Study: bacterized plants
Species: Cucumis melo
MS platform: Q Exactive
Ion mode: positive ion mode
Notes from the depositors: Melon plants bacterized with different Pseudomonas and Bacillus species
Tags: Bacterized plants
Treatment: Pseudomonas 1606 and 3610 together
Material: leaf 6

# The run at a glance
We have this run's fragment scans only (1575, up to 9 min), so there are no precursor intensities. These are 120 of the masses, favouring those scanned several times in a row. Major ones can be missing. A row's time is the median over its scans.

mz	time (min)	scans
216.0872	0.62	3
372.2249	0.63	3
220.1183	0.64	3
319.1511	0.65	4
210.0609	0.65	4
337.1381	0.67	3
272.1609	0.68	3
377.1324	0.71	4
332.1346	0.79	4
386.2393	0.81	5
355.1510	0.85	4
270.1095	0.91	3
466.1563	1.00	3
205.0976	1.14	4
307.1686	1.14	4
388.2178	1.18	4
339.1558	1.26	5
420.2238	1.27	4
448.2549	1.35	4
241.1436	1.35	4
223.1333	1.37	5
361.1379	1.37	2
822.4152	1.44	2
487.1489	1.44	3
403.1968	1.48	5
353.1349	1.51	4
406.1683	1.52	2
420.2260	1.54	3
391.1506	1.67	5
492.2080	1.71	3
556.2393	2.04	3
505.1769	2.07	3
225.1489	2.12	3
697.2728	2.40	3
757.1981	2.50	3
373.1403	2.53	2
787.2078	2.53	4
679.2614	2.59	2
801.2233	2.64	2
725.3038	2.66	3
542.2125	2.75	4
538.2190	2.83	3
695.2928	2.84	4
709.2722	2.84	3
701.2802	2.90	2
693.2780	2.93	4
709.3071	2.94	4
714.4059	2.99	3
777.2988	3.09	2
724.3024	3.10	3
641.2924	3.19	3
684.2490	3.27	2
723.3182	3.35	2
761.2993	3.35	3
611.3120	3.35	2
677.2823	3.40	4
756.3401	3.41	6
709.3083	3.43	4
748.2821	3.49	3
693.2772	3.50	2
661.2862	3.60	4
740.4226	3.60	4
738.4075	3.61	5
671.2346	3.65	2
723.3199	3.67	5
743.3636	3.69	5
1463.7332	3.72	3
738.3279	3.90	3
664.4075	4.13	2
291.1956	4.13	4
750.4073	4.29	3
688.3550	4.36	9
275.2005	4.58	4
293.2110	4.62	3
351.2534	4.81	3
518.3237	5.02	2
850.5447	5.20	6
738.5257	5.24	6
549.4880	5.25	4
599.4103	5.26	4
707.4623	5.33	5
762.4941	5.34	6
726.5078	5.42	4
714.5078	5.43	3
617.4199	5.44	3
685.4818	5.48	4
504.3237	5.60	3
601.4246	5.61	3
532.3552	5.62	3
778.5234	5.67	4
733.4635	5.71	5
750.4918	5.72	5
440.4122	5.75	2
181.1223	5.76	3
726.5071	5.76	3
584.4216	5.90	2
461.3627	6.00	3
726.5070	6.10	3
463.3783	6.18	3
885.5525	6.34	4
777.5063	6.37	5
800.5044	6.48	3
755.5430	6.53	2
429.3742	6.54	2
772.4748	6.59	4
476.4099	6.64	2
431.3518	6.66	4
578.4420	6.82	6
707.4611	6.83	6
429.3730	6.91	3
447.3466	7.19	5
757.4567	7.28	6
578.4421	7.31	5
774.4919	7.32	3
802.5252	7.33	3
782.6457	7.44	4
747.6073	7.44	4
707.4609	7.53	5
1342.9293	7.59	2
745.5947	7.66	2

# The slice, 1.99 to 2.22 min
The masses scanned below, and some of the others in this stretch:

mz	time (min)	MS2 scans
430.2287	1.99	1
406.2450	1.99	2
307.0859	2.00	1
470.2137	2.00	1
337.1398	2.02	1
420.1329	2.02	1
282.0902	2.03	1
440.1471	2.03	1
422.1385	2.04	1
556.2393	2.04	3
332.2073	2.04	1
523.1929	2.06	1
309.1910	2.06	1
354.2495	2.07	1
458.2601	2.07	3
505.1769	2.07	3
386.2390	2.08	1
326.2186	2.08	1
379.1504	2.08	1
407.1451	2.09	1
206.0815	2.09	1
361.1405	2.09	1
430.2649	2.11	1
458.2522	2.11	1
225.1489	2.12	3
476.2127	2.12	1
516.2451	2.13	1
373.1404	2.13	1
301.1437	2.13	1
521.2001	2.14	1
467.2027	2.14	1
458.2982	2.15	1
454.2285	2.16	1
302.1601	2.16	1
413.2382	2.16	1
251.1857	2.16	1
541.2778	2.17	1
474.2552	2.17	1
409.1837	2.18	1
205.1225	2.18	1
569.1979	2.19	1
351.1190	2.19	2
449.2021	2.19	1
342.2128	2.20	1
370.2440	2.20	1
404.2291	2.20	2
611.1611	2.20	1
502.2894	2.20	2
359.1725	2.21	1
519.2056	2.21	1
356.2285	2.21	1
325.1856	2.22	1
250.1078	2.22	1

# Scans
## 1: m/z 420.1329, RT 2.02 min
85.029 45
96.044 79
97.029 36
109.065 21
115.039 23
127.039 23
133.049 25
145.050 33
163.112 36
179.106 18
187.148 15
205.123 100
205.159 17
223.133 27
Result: Candidate ion formulas, none certain: C17H26NO9S+ 0.59. Under C17H26NO9S+: assigned ions: 223.133 C13H19O3+, 205.159 C14H21O+, 205.123 C13H17O2+, 187.148 C14H19+, 179.106 C11H15O2+, 163.112 C11H15O+, 145.050 C6H9O4+, 133.049 C5H9O4+, 127.039 C6H7O3+, 115.039 C5H7O3+, 109.065 C7H9O+, 97.029 C5H5O2+, 85.029 C4H5O2+.

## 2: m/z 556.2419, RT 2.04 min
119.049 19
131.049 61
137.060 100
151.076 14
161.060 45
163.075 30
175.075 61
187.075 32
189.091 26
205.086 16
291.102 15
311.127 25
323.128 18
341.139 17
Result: Tentatively COc1cc(C(OC2OC(CO)C(O)C(O)C2O)C(CO)Oc2ccc(C=CCO)cc2OC)ccc1O or a related isomer (C26H34O12, [M+NH4]+). (p = 0.53).
Peak formulas, by exact mass:
119.049: C8H7O+
131.049: C9H7O+
137.060: C8H9O2+
151.076: C9H11O2+
161.060: C10H9O2+
163.075: C10H11O2+
175.075: C11H11O2+
187.075: C12H11O2+
189.091: C12H13O2+
205.086: C12H13O3+
291.102: C19H15O3+

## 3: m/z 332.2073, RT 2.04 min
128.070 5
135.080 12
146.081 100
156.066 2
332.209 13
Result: The ion is best explained as C16H30NO6+.
Peak formulas, by exact mass:
128.070: C6H10NO2+
135.080: C9H11O+
146.081: C6H12NO3+
332.209: precursor

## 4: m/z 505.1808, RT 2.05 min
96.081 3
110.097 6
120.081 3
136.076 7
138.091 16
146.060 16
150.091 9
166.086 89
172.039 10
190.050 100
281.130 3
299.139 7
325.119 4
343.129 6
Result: Low-mass fragments fit 150.091 C9H12NO+, 138.091 C8H12NO+, 136.076 C8H10NO+, 110.097 C7H12N+.

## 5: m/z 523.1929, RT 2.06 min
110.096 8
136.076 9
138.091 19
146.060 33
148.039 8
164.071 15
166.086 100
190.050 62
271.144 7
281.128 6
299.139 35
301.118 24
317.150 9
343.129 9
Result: Ion formula probably C24H31N2O11+. (p = 0.58).
Peak formulas, by exact mass:
110.096: C7H12N+
136.076: C8H10NO+
138.091: C8H12NO+
146.060: C9H8NO+
148.039: C8H6NO2+
164.071: C9H10NO2+
166.086: C9H12NO2+
190.050: C10H8NO3+
271.144: C16H19N2O2+
281.128: C17H17N2O2+
299.139: C17H19N2O3+
301.118: C16H17N2O4+
317.150: C17H21N2O4+
343.129: C18H19N2O5+

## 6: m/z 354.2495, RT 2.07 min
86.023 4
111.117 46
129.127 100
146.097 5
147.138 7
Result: Candidate ion formulas, none certain: C16H36NO7+ 0.42. Low-mass fragments fit 147.138 C8H19O2+, 129.127 C8H17O+, 111.117 C8H15+.

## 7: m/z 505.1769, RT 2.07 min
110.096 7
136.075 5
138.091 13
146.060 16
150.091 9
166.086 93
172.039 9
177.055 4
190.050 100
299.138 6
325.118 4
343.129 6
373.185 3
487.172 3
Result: Candidate ion formulas, none certain: C31H25N2O5+ 0.10. Low-mass fragments fit 150.091 C9H12NO+, 138.091 C8H12NO+, 136.075 C8H10NO+, 110.096 C7H12N+.

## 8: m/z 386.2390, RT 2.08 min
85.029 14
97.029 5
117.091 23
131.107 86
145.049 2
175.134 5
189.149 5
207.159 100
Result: Ion C16H36NO9+, likely [M+NH4]+ of C16H32O9; structure open. (p = 0.99).
Peak formulas, by exact mass:
85.029: C4H5O2+
97.029: C5H5O2+
117.091: C6H13O2+
131.107: C7H15O2+
175.134: C9H19O3+
189.149: C10H21O3+
207.159: C10H23O4+

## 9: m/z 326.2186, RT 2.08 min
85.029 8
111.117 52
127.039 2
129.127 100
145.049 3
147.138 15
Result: Ion C14H32NO7+, likely [M+NH4]+ of C14H28O7; structure open. (p = 0.99). Class: Fatty Acyls.
Peak formulas, by exact mass:
85.029: C4H5O2+
111.117: C8H15+
129.127: C8H17O+
147.138: C8H19O2+

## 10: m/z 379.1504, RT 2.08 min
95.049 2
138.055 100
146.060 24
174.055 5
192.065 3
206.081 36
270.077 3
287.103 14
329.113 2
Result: Ion formula probably C18H23N2O7+. (p = 0.58).
Peak formulas, by exact mass:
138.055: C7H8NO2+
146.060: C9H8NO+
174.055: C10H8NO2+
206.081: C11H12NO3+
287.103: C15H15N2O4+

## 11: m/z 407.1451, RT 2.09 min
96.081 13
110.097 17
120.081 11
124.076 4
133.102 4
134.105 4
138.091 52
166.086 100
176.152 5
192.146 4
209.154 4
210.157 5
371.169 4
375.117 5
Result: Candidate ion formulas, none certain: C19H23N2O8+ 0.75. The first would be C19H22N2O8 as [M+H]+. Under C19H23N2O8+: fragment formulas: 166.086 C9H12NO2+, 138.091 C8H12NO+, 133.102 C10H13+, 124.076 C7H10NO+, 120.081 C8H10N+, 110.097 C7H12N+, 96.081 C6H10N+.

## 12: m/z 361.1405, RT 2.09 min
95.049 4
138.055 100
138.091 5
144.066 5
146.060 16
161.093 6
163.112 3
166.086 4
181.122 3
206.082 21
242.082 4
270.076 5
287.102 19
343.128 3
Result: Reads as metal adduct ion. (p = 0.51)

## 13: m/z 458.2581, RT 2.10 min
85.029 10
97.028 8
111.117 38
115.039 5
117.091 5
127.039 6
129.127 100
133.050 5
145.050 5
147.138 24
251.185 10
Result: Ion formula probably C19H40NO11+. This scan alone may not settle the call. (p = 0.60).
Peak formulas, by exact mass:
85.029: C4H5O2+
97.028: C5H5O2+
111.117: C8H15+
115.039: C5H7O3+
117.091: C6H13O2+
127.039: C6H7O3+
129.127: C8H17O+
133.050: C5H9O4+
145.050: C6H9O4+
147.138: C8H19O2+
251.185: C12H27O5+
Possible structures for C19H36O11 [M+NH4]+ (probability):
CCCCCCCOC1OC(CO)C(OC2OC(CO)C(O)C(O)C2O)C(O)C1O: 0.17
CCCCCCCOC1OC(COC2OC(CO)C(O)C(O)C2O)C(O)C(O)C1O (in silico): 0.03
none of these: 0.80

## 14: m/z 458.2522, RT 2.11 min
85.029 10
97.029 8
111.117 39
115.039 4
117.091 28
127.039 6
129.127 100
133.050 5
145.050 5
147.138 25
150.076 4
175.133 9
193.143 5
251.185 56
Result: Candidate ion formulas, none certain: C24H37NNaO6+ 0.21. Low-mass fragments fit 147.138 C8H19O2+, 145.050 C6H9O4+, 129.127 C8H17O+, 127.039 C6H7O3+, 117.091 C6H13O2+, 111.117 C8H15+, 97.029 C5H5O2+, 85.029 C4H5O2+.

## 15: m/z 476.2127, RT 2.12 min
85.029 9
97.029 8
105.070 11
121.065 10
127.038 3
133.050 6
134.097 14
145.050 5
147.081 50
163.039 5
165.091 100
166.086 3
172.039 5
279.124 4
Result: Ion C21H34NO11+, likely [M+NH4]+ of C21H30O11; structure open. (p = 0.84).
Peak formulas, by exact mass:
85.029: C4H5O2+
97.029: C5H5O2+
105.070: C8H9+
121.065: C8H9O+
133.050: C5H9O4+
145.050: C6H9O4+
147.081: C10H11O+
163.039: C9H7O3+
165.091: C10H13O2+
172.039: C10H6NO2+

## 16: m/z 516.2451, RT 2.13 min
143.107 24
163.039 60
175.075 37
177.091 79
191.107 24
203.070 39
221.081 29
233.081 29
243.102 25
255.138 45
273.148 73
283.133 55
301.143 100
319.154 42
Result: Candidate ion formulas, none certain: C24H38NO11+ 0.81. The first would be C24H34O11 as [M+NH4]+. Under C24H38NO11+: assigned product ions: 319.154 C18H23O5+, 283.133 C18H19O3+, 273.148 C17H21O3+, 255.138 C17H19O2+, 243.102 C15H15O3+, 233.081 C13H13O4+, 221.081 C12H13O4+, 203.070 C12H11O3+, 191.107 C12H15O2+, 177.091 C11H13O2+, 175.075 C11H11O2+, 163.039 C9H7O3+, 143.107 C8H15O2+.

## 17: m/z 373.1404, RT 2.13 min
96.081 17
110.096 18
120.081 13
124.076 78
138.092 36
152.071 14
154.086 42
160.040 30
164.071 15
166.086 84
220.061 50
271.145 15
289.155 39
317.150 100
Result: Reads as metal adduct ion. (p = 0.62)

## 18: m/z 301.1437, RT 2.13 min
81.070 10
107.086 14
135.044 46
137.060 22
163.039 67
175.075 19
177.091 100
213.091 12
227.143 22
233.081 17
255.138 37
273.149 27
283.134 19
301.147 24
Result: The ion is C18H21O4+. (p = 1.00).
Peak formulas, by exact mass:
81.070: C6H9+
107.086: C8H11+
135.044: C8H7O2+
137.060: C8H9O2+
163.039: C9H7O3+
175.075: C11H11O2+
177.091: C11H13O2+
213.091: C14H13O2+
227.143: C16H19O+
233.081: C13H13O4+
255.138: C17H19O2+
273.149: C17H21O3+
283.134: C18H19O3+
301.147: precursor

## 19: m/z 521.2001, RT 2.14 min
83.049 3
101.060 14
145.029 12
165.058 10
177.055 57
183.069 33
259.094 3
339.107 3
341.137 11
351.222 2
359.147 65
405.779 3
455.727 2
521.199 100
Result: Precursor loses C6H10O5 to 359.147, C6H12O6 to 341.137. Low-mass fragments fit 101.060 C5H9O2+.

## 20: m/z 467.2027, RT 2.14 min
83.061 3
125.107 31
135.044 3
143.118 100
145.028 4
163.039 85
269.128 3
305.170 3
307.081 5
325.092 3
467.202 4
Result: Ion formula probably C22H31N2O9+. (p = 0.68).
Peak formulas, by exact mass:
125.107: C7H13N2+
143.118: C7H15N2O+
163.039: C9H7O3+
307.081: C15H15O7+
467.202: precursor

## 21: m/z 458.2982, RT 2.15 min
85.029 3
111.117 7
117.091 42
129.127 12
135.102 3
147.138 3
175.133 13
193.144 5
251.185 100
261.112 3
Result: Low-mass fragments fit 129.127 C8H17O+, 117.091 C6H13O2+, 111.117 C8H15+.

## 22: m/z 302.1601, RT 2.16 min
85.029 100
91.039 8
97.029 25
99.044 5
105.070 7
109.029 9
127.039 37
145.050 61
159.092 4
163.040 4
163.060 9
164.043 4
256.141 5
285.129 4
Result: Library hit: Phenylethyl 2-Glucoside; C14H20O6; [M+NH4]+; OCC1OC(OCCc2ccccc2)C(O)C(O)C1O. Stereochemistry is not determined. (Organooxygen compounds).
Peak formulas, by exact mass:
85.029: C4H5O2+
91.039: C3H7O3+
97.029: C5H5O2+
99.044: C5H7O2+
105.070: C8H9+
109.029: C6H5O2+
127.039: C6H7O3+
145.050: C6H9O4+
163.060: C6H11O5+

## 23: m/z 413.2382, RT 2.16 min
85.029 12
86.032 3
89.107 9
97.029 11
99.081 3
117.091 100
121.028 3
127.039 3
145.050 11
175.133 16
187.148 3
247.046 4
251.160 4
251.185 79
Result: Ion C18H37O10+, likely [M+H]+ of C18H36O10; structure open. (p = 0.97). Class: Organooxygen compounds.
Peak formulas, by exact mass:
85.029: C4H5O2+
97.029: C5H5O2+
117.091: C6H13O2+
145.050: C6H9O4+
175.133: C9H19O3+
251.185: C12H27O5+

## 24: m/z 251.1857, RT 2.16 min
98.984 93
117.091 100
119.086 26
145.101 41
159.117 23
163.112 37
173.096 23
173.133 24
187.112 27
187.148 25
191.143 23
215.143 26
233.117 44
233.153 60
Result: Ion formula probably C12H27O5+. The call may need more than this one scan. Some main peaks are unassigned, so the spectrum may be mixed.

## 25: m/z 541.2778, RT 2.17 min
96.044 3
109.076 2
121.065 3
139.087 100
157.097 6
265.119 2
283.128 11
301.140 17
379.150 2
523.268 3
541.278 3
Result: Candidate ion formulas, none certain: C27H37N6O6+ 0.27; C26H41N2O10+ 0.08. Low-mass fragments fit 157.097 C7H13N2O2+, 139.087 C7H11N2O+.

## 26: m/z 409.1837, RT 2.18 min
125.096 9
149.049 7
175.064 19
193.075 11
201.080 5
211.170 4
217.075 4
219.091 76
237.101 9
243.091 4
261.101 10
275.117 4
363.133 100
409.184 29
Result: Ion formula probably C19H30NaO8+. This ion alone may not settle the call. Some main peaks are unassigned, so the spectrum may be mixed.

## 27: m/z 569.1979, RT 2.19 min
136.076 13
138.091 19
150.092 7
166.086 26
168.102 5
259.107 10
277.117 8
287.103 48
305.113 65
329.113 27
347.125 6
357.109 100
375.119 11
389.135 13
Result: Candidate ion formulas, none certain: C25H33N2O13+ 0.71. Under C25H33N2O13+: assigned ions: 389.135 C19H21N2O7+, 375.119 C18H19N2O7+, 357.109 C18H17N2O6+, 347.125 C17H19N2O6+, 329.113 C17H17N2O5+, 305.113 C15H17N2O5+, 287.103 C15H15N2O4+, 259.107 C14H15N2O3+, 168.102 C9H14NO2+, 166.086 C9H12NO2+, 150.092 C9H12NO+, 138.091 C8H12NO+, 136.076 C8H10NO+. Precursor loses C6H12O6 to 389.135.

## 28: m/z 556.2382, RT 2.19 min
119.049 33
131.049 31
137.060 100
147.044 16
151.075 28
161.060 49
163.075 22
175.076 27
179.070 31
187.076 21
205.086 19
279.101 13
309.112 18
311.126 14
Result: Tentatively COc1cc(C(OC2OC(CO)C(O)C(O)C2O)C(CO)Oc2ccc(C=CCO)cc2OC)ccc1O or a related isomer (C26H34O12, [M+NH4]+). (p = 0.53).
Peak formulas, by exact mass:
119.049: C8H7O+
131.049: C9H7O+
137.060: C8H9O2+
147.044: C9H7O2+
151.075: C9H11O2+
161.060: C10H9O2+
163.075: C10H11O2+
175.076: C11H11O2+
179.070: C10H11O3+
187.076: C12H11O2+
205.086: C12H13O3+
279.101: C18H15O3+

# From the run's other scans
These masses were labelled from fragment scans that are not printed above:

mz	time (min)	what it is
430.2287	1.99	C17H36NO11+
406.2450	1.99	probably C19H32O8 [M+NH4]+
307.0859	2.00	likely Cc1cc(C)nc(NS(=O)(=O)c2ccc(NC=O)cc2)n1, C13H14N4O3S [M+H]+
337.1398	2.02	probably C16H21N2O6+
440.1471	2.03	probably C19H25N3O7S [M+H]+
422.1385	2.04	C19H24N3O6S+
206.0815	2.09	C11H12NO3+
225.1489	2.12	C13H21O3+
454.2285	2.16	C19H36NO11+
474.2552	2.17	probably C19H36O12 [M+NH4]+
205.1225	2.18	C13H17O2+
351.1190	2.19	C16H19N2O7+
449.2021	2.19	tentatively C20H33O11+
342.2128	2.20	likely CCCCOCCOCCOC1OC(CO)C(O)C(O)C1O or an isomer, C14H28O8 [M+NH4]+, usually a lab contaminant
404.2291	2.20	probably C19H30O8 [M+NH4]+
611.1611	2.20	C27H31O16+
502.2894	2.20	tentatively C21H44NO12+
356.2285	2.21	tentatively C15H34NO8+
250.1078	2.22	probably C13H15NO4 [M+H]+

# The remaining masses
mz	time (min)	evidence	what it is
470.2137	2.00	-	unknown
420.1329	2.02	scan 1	unknown
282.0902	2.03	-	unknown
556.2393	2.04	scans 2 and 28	tentatively COc1cc(C(OC2OC(CO)C(O)C(O)C2O)C(CO)Oc2ccc(C=CCO)cc2OC)ccc1O or an isomer, C26H34O12 [M+NH4]+
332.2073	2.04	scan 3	C16H30NO6+
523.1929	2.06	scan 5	tentatively C24H31N2O11+
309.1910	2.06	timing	probably [M+H]+ of the molecule that gives 326.2186 (C14H28O7)
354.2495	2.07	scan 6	unknown
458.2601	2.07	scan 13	tentatively C19H40NO11+
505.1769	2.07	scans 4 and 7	unknown
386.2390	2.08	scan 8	probably C16H32O9 [M+NH4]+
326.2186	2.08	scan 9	probably C14H28O7 [M+NH4]+
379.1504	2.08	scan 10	tentatively C18H23N2O7+
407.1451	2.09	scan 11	unknown
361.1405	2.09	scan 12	probably a metal adduct ion
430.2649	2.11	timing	probably [M+NH4]+ of the molecule that gives 413.2382 (C18H36O10)
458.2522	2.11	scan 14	unknown
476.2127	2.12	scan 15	probably C21H30O11 [M+NH4]+
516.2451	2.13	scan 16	unknown
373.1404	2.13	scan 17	probably a metal adduct ion
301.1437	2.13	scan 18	C18H21O4+
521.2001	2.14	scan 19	unknown
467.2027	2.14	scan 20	tentatively C22H31N2O9+
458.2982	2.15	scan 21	unknown
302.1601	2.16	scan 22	putatively Phenylethyl 2-Glucoside or an isomer, C14H20O6 [M+NH4]+
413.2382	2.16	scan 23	probably C18H36O10 [M+H]+
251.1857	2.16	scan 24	tentatively C12H27O5+ (the spectrum may be mixed)
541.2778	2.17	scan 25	unknown
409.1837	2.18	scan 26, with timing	probably [M+Na]+ of the molecule that gives 404.2291 (C19H30O8)
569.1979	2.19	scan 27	unknown
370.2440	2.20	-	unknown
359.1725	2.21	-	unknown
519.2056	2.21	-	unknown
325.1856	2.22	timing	probably [M+H]+ of the molecule that gives 342.2128 (likely CCCCOCCOCCOC1OC(CO)C(O)C(O)C1O or an isomer), usually a lab contaminant

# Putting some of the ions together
- At 2.08 min, 2 masses probably come from one molecule, C14H28O7: 326.2186 [M+NH4]+ and 309.1910 [M+H]+.
- At 2.16 min, 2 masses probably come from one molecule, C18H36O10: 413.2382 [M+H]+ and 430.2649 [M+NH4]+.
- At 2.20 min, 2 masses probably come from one molecule, likely CCCCOCCOCCOC1OC(CO)C(O)C(O)C1O or an isomer (C14H28O8), usually a lab contaminant: 342.2128 [M+NH4]+ and 325.1856 [M+H]+.
- At 2.20 min, 2 masses probably come from one molecule, C19H30O8: 404.2291 [M+NH4]+ and 409.1837 [M+Na]+.